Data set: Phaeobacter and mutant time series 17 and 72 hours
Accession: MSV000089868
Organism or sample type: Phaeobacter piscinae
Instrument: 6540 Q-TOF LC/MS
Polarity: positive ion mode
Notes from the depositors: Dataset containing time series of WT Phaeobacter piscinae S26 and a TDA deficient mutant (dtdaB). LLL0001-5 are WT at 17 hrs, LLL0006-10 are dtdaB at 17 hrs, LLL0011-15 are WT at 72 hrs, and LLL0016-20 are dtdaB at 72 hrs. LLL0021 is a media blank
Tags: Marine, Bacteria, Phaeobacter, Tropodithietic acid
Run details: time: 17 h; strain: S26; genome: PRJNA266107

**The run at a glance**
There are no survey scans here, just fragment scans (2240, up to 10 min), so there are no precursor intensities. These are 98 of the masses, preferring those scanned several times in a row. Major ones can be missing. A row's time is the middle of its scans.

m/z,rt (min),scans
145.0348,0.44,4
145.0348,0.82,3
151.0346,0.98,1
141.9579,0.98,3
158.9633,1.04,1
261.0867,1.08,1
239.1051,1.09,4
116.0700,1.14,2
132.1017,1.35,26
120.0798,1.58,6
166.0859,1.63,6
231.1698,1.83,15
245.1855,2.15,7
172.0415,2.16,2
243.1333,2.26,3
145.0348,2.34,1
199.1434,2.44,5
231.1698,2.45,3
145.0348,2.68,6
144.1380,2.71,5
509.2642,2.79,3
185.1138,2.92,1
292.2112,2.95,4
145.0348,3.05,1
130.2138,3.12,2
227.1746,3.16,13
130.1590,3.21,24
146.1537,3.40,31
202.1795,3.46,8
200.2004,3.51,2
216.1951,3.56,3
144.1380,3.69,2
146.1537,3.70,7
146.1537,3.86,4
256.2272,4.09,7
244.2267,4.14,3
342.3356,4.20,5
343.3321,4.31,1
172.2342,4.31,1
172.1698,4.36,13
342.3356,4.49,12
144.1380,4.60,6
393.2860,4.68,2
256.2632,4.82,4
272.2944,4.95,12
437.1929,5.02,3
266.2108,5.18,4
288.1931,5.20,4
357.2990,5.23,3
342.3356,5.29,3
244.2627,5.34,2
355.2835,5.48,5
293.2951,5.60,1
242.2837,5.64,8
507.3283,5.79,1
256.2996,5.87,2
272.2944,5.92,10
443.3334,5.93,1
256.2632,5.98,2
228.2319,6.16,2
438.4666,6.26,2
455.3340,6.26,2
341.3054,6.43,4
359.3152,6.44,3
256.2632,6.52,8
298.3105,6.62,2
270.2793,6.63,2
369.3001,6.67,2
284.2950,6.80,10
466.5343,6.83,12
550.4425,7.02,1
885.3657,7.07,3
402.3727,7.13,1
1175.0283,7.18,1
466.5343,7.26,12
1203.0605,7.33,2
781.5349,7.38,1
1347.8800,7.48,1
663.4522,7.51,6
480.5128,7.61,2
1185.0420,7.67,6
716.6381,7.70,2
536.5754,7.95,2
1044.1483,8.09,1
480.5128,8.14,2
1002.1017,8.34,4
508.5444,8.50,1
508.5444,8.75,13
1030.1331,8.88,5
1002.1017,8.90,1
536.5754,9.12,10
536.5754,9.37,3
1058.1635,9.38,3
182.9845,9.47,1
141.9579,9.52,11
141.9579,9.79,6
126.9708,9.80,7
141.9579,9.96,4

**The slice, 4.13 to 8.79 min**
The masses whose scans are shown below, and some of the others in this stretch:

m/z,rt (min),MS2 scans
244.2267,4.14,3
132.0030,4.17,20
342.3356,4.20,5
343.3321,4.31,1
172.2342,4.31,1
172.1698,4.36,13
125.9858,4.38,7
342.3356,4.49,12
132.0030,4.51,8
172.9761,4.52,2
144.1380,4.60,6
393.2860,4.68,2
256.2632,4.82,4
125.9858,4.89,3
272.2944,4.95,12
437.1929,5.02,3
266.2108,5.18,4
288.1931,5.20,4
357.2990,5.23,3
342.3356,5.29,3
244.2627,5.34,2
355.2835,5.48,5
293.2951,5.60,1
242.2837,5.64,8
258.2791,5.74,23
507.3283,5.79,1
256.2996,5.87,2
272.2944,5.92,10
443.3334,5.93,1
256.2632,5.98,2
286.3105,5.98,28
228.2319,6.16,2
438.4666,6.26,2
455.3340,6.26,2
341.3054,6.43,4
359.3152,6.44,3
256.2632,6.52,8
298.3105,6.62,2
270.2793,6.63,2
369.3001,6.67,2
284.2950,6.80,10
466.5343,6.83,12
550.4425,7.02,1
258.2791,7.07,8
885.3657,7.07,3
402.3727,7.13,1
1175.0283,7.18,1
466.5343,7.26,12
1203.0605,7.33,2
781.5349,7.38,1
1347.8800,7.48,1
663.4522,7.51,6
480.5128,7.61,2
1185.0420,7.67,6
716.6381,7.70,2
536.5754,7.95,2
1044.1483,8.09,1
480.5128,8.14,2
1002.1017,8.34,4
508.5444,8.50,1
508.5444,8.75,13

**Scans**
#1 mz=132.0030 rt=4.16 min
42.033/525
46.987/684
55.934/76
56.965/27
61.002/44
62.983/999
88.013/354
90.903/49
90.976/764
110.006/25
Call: Reads as inorganic or metal-containing ion.

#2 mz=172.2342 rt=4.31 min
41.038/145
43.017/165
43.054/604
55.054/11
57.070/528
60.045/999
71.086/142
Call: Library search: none. No formula scored well.

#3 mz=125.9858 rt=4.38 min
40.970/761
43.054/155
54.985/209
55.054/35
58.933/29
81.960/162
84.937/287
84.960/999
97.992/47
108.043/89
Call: Reads as inorganic or metal-containing ion. A better scan would help confirm this.

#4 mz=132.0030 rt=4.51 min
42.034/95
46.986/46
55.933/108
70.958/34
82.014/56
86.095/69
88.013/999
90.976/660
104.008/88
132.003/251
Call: Reads as inorganic or metal-containing ion. A better scan would help confirm this.

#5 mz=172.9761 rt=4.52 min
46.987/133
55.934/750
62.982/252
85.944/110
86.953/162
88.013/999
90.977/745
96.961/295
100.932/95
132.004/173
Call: Reads as inorganic or metal-containing ion.

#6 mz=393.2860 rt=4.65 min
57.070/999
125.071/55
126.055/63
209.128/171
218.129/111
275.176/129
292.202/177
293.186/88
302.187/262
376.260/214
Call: [M+NH4]+ of C21H33N3O3, probably CC(C)(C)C(=O)Nc1cc(NC(=O)C(C)(C)C)cc(NC(=O)C(C)(C)C)c1.
Ranked candidates for C21H33N3O3 [M+NH4]+: CC(C)(C)C(=O)Nc1cc(NC(=O)C(C)(C)C)cc(NC(=O)C(C)(C)C)c1, p=0.71 | CC(C)(C)C(=O)Nc1cccc(NC(=O)C(C)(C)C)c1NC(=O)C(C)(C)C, p=0.04 | other, p=0.25
Peak formulas, by exact mass: 57.070 C4H9+ | 125.071 C6H9N2O+ | 126.055 C6H8NO2+ | 209.128 C11H17N2O2+ | 218.129 C12H16N3O+ | 275.176 C16H23N2O2+ | 292.202 C16H26N3O2+ | 293.186 C16H25N2O3+ | 302.187 C19H26O3+• | 376.260 C21H34N3O3+ (NH3 lost)

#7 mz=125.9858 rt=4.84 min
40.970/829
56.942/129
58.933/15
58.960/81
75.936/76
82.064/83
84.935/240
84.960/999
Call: Reads as inorganic or metal-containing ion. A better scan would help confirm this.

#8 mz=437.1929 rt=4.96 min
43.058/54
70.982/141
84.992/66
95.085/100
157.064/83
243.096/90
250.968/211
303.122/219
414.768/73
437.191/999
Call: Ion formula probably C24H30NaO6+. A better scan would help confirm this.

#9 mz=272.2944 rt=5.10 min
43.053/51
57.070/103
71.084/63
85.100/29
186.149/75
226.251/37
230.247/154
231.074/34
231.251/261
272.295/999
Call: The ion is C17H38NO+. A better scan would help confirm this.

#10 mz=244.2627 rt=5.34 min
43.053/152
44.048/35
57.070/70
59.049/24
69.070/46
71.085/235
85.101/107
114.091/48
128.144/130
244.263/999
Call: Ion C15H34NO+, likely [M+H]+ of C15H33NO; structure open.
Peak formulas, by exact mass: 43.053 C3H7+ | 57.070 C4H9+ | 59.049 C3H7O+ | 69.070 C5H9+ | 71.085 C5H11+ | 85.101 C6H13+ | 128.144 C8H18N+ | 244.263 precursor

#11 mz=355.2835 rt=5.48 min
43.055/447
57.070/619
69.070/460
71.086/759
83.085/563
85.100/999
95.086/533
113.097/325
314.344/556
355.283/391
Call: Ion C21H39O4+, likely [M+H]+ of C21H38O4; structure open.
Peak formulas, by exact mass: 43.055 C3H7+ | 57.070 C4H9+ | 69.070 C5H9+ | 71.086 C5H11+ | 83.085 C6H11+ | 85.100 C6H13+ | 95.086 C7H11+ | 113.097 C7H13O+ | 355.283 precursor

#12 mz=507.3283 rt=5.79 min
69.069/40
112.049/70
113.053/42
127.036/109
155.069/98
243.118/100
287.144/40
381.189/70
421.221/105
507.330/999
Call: The ion is C29H47O7+.

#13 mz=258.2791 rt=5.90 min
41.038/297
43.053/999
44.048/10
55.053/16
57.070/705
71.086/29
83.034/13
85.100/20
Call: The ion is C16H36NO+.
Peak formulas, by exact mass: 41.038 C3H5+ | 43.053 C3H7+ | 57.070 C4H9+

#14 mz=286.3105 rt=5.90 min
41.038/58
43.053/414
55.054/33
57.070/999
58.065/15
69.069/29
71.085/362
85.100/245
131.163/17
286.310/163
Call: The ion is C18H40NO+.
Peak formulas, by exact mass: 41.038 C3H5+ | 43.053 C3H7+ | 57.070 C4H9+ | 71.085 C5H11+ | 85.100 C6H13+ | 286.310 precursor

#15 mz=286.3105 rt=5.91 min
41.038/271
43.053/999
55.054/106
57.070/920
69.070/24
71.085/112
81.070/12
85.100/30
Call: The ion is C18H40NO+.
Peak formulas, by exact mass: 41.038 C3H5+ | 43.053 C3H7+ | 55.054 C4H7+ | 57.070 C4H9+ | 71.085 C5H11+

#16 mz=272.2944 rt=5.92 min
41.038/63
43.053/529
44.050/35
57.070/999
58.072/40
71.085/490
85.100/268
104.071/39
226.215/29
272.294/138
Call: The ion is C17H38NO+.
Peak formulas, by exact mass: 41.038 C3H5+ | 43.053 C3H7+ | 57.070 C4H9+ | 71.085 C5H11+ | 85.100 C6H13+ | 272.294 precursor

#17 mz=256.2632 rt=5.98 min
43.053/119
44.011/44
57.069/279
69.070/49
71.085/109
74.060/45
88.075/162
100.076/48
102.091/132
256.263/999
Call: [M+H]+ of C16H33NO; probably Palmitamide, CCCCCCCCCCCCCCCC(N)=O or a near isomer. Class: Fatty Acyls.
Peak formulas, by exact mass: 43.053 C3H7+ | 57.069 C4H9+ | 69.070 C5H9+ | 71.085 C5H11+ | 74.060 C3H8NO+ | 88.075 C4H10NO+ | 100.076 C5H10NO+ | 102.091 C5H12NO+ | 256.263 precursor

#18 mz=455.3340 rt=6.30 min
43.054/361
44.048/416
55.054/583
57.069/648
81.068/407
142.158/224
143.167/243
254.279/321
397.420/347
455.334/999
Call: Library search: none. No formula scored well. By mass alone: 142.158 C9H20N+, 57.069 C4H9+, 55.054 C4H7+, 43.054 C3H7+.

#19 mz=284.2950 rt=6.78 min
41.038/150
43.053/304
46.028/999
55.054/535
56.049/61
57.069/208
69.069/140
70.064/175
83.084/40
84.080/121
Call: Ion formula probably C18H38NO+. A better scan would help confirm this.
Ranked candidates for C18H37NO [M+H]+: Dodecanamide, N-hexyl-, CCCCCCCCCCCC(=O)NCCCCCC, p=0.30 | N-hexadecylacetamide, CCCCCCCCCCCCCCCCNC(C)=O, p=0.03 | other, p=0.67
Peak formulas, by exact mass: 41.038 C3H5+ | 43.053 C3H7+ | 46.028 CH4NO+ | 55.054 C4H7+ | 56.049 C3H6N+ | 57.069 C4H9+ | 69.069 C5H9+ | 70.064 C4H8N+ | 84.080 C5H10N+

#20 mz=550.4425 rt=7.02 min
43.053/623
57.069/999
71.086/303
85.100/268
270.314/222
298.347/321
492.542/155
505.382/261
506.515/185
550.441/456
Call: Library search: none. Candidate ion formulas, none certain: C33H60NO5+ 0.33; C40H56N+ 0.26. By mass alone: 85.100 C6H13+, 71.086 C5H11+, 57.069 C4H9+, 43.053 C3H7+.

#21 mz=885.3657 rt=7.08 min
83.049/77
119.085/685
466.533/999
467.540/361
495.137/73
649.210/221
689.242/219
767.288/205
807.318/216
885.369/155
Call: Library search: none. No formula scored well. Precursor loses C6H6 to 807.318. By mass alone: 119.085 C9H11+.

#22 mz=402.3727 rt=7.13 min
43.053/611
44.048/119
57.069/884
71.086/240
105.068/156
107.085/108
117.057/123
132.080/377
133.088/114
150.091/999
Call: Ion formula probably C27H48NO+.
Peak formulas, by exact mass: 43.053 C3H7+ | 57.069 C4H9+ | 71.086 C5H11+ | 107.085 C8H11+ | 117.057 C8H7N+• | 132.080 C9H10N+ | 150.091 C9H12NO+

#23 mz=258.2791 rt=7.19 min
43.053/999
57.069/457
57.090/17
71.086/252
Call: The ion is C16H36NO+.

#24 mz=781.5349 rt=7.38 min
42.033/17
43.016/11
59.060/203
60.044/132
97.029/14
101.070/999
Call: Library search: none. No formula scored well. By mass alone: 101.070 C4H9N2O+, 60.044 C2H6NO+, 59.060 C2H7N2+.

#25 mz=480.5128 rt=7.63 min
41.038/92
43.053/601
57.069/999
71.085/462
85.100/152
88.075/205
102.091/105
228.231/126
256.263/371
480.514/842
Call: Ion C32H66NO+, likely [M+H]+ of C32H65NO; structure open. Class: Fatty Acyls.
Peak formulas, by exact mass: 41.038 C3H5+ | 57.069 C4H9+ | 71.085 C5H11+ | 88.075 C4H10NO+ | 102.091 C5H12NO+ | 228.231 C14H30NO+ | 256.263 C16H34NO+ | 480.514 precursor

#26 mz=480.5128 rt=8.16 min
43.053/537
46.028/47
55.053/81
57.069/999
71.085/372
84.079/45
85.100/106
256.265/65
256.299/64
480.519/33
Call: The ion is C32H66NO+. Class: Fatty Acyls.
Peak formulas, by exact mass: 43.053 C3H7+ | 46.028 CH4NO+ | 55.053 C4H7+ | 57.069 C4H9+ | 71.085 C5H11+ | 85.100 C6H13+ | 256.299 C17H38N+

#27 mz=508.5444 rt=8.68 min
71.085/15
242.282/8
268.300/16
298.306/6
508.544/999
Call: The ion is C34H70NO+.
Ranked candidates for C34H69NO [M+H]+: N-hexadecyloctadecanamide, CCCCCCCCCCCCCCCCCC(=O)NCCCCCCCCCCCCCCCC, p=0.39 | N-octadecylhexadecanamide, CCCCCCCCCCCCCCCCCCNC(=O)CCCCCCCCCCCCCCC, p=0.05 | N,N-dioctyloctadecanamide, CCCCCCCCCCCCCCCCCC(=O)N(CCCCCCCC)CCCCCCCC, p=0.05 | other, p=0.51
Peak formulas, by exact mass: 71.085 C5H11+ | 242.282 C16H36N+ | 268.300 C18H38N+ | 508.544 precursor

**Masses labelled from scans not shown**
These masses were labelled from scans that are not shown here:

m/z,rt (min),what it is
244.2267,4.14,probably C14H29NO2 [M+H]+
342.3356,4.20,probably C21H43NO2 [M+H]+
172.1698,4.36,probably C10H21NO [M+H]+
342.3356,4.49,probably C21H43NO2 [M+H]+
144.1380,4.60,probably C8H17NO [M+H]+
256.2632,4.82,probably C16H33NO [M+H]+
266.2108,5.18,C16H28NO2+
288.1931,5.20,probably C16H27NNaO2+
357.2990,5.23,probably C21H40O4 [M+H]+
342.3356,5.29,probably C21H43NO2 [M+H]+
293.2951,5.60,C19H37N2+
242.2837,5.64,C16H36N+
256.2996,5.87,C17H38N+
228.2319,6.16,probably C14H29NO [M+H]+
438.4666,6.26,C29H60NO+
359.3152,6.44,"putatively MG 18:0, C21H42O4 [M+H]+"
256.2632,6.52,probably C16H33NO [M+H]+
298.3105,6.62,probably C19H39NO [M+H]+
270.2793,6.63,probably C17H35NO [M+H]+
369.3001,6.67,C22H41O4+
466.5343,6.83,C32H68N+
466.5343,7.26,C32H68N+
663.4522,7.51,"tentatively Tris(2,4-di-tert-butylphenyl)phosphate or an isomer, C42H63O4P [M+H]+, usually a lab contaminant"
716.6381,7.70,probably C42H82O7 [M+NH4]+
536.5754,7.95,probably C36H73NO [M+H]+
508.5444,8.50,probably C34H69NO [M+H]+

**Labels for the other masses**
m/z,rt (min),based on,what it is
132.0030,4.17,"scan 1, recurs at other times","probably an inorganic or metal-containing ion (perhaps background, or a peak's tail)"
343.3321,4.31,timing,probably [2M+H]+ of the molecule that gives 172.1698 (C10H21NO)
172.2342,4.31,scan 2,no label
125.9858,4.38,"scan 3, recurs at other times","probably an inorganic or metal-containing ion (perhaps background, or a peak's tail)"
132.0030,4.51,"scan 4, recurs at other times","probably an inorganic or metal-containing ion (perhaps background, or a peak's tail)"
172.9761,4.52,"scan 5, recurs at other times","probably an inorganic or metal-containing ion (perhaps background, or a peak's tail)"
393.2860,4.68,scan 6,"likely CC(C)(C)C(=O)Nc1cc(NC(=O)C(C)(C)C)cc(NC(=O)C(C)(C)C)c1, C21H33N3O3 [M+NH4]+, usually a lab contaminant"
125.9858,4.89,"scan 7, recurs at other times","probably an inorganic or metal-containing ion (perhaps background, or a peak's tail)"
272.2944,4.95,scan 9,probably C17H38NO+
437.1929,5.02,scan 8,tentatively C24H30NaO6+
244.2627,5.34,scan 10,probably C15H33NO [M+H]+
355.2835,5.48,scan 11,probably C21H38O4 [M+H]+
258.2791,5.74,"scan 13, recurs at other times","C16H36NO+ (perhaps background, or a peak's tail)"
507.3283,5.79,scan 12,probably C29H47O7+
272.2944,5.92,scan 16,C17H38NO+
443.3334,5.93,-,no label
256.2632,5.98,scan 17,"likely Palmitamide or an isomer, C16H33NO [M+H]+, usually a lab contaminant"
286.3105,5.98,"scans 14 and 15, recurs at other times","C18H40NO+ (perhaps background, or a peak's tail)"
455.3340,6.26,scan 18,no label
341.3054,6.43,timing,probably [M+H-H2O]+ of the molecule that gives 359.3152 (putatively MG 18:0)
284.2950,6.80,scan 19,tentatively C18H38NO+
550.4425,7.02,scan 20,no label
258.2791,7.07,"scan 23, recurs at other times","probably C16H36NO+ (perhaps background, or a peak's tail)"
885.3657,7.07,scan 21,no label
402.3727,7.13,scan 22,tentatively C27H48NO+
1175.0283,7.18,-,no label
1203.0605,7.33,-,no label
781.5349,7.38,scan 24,no label
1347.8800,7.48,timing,"probably [2M+Na]+ of the molecule that gives 663.4522 (tentatively Tris(2,4-di-tert-butylphenyl)phosphate or an isomer), usually a lab contaminant"
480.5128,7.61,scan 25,probably C32H65NO [M+H]+
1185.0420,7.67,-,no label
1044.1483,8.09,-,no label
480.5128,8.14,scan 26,C32H66NO+
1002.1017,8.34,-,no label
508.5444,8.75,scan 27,C34H70NO+

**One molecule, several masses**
- At 4.36 min, 2 masses probably come from one molecule, C10H21NO: 172.1698 [M+H]+ and 343.3321 [2M+H]+.
- At 6.44 min, 2 masses probably come from one molecule, putatively MG 18:0 (C21H42O4): 359.3152 [M+H]+ and 341.3054 [M+H-H2O]+.
- At 7.51 min, 2 masses probably come from one molecule, tentatively Tris(2,4-di-tert-butylphenyl)phosphate or an isomer (C42H63O4P), usually a lab contaminant: 663.4522 [M+H]+ and 1347.8800 [2M+Na]+.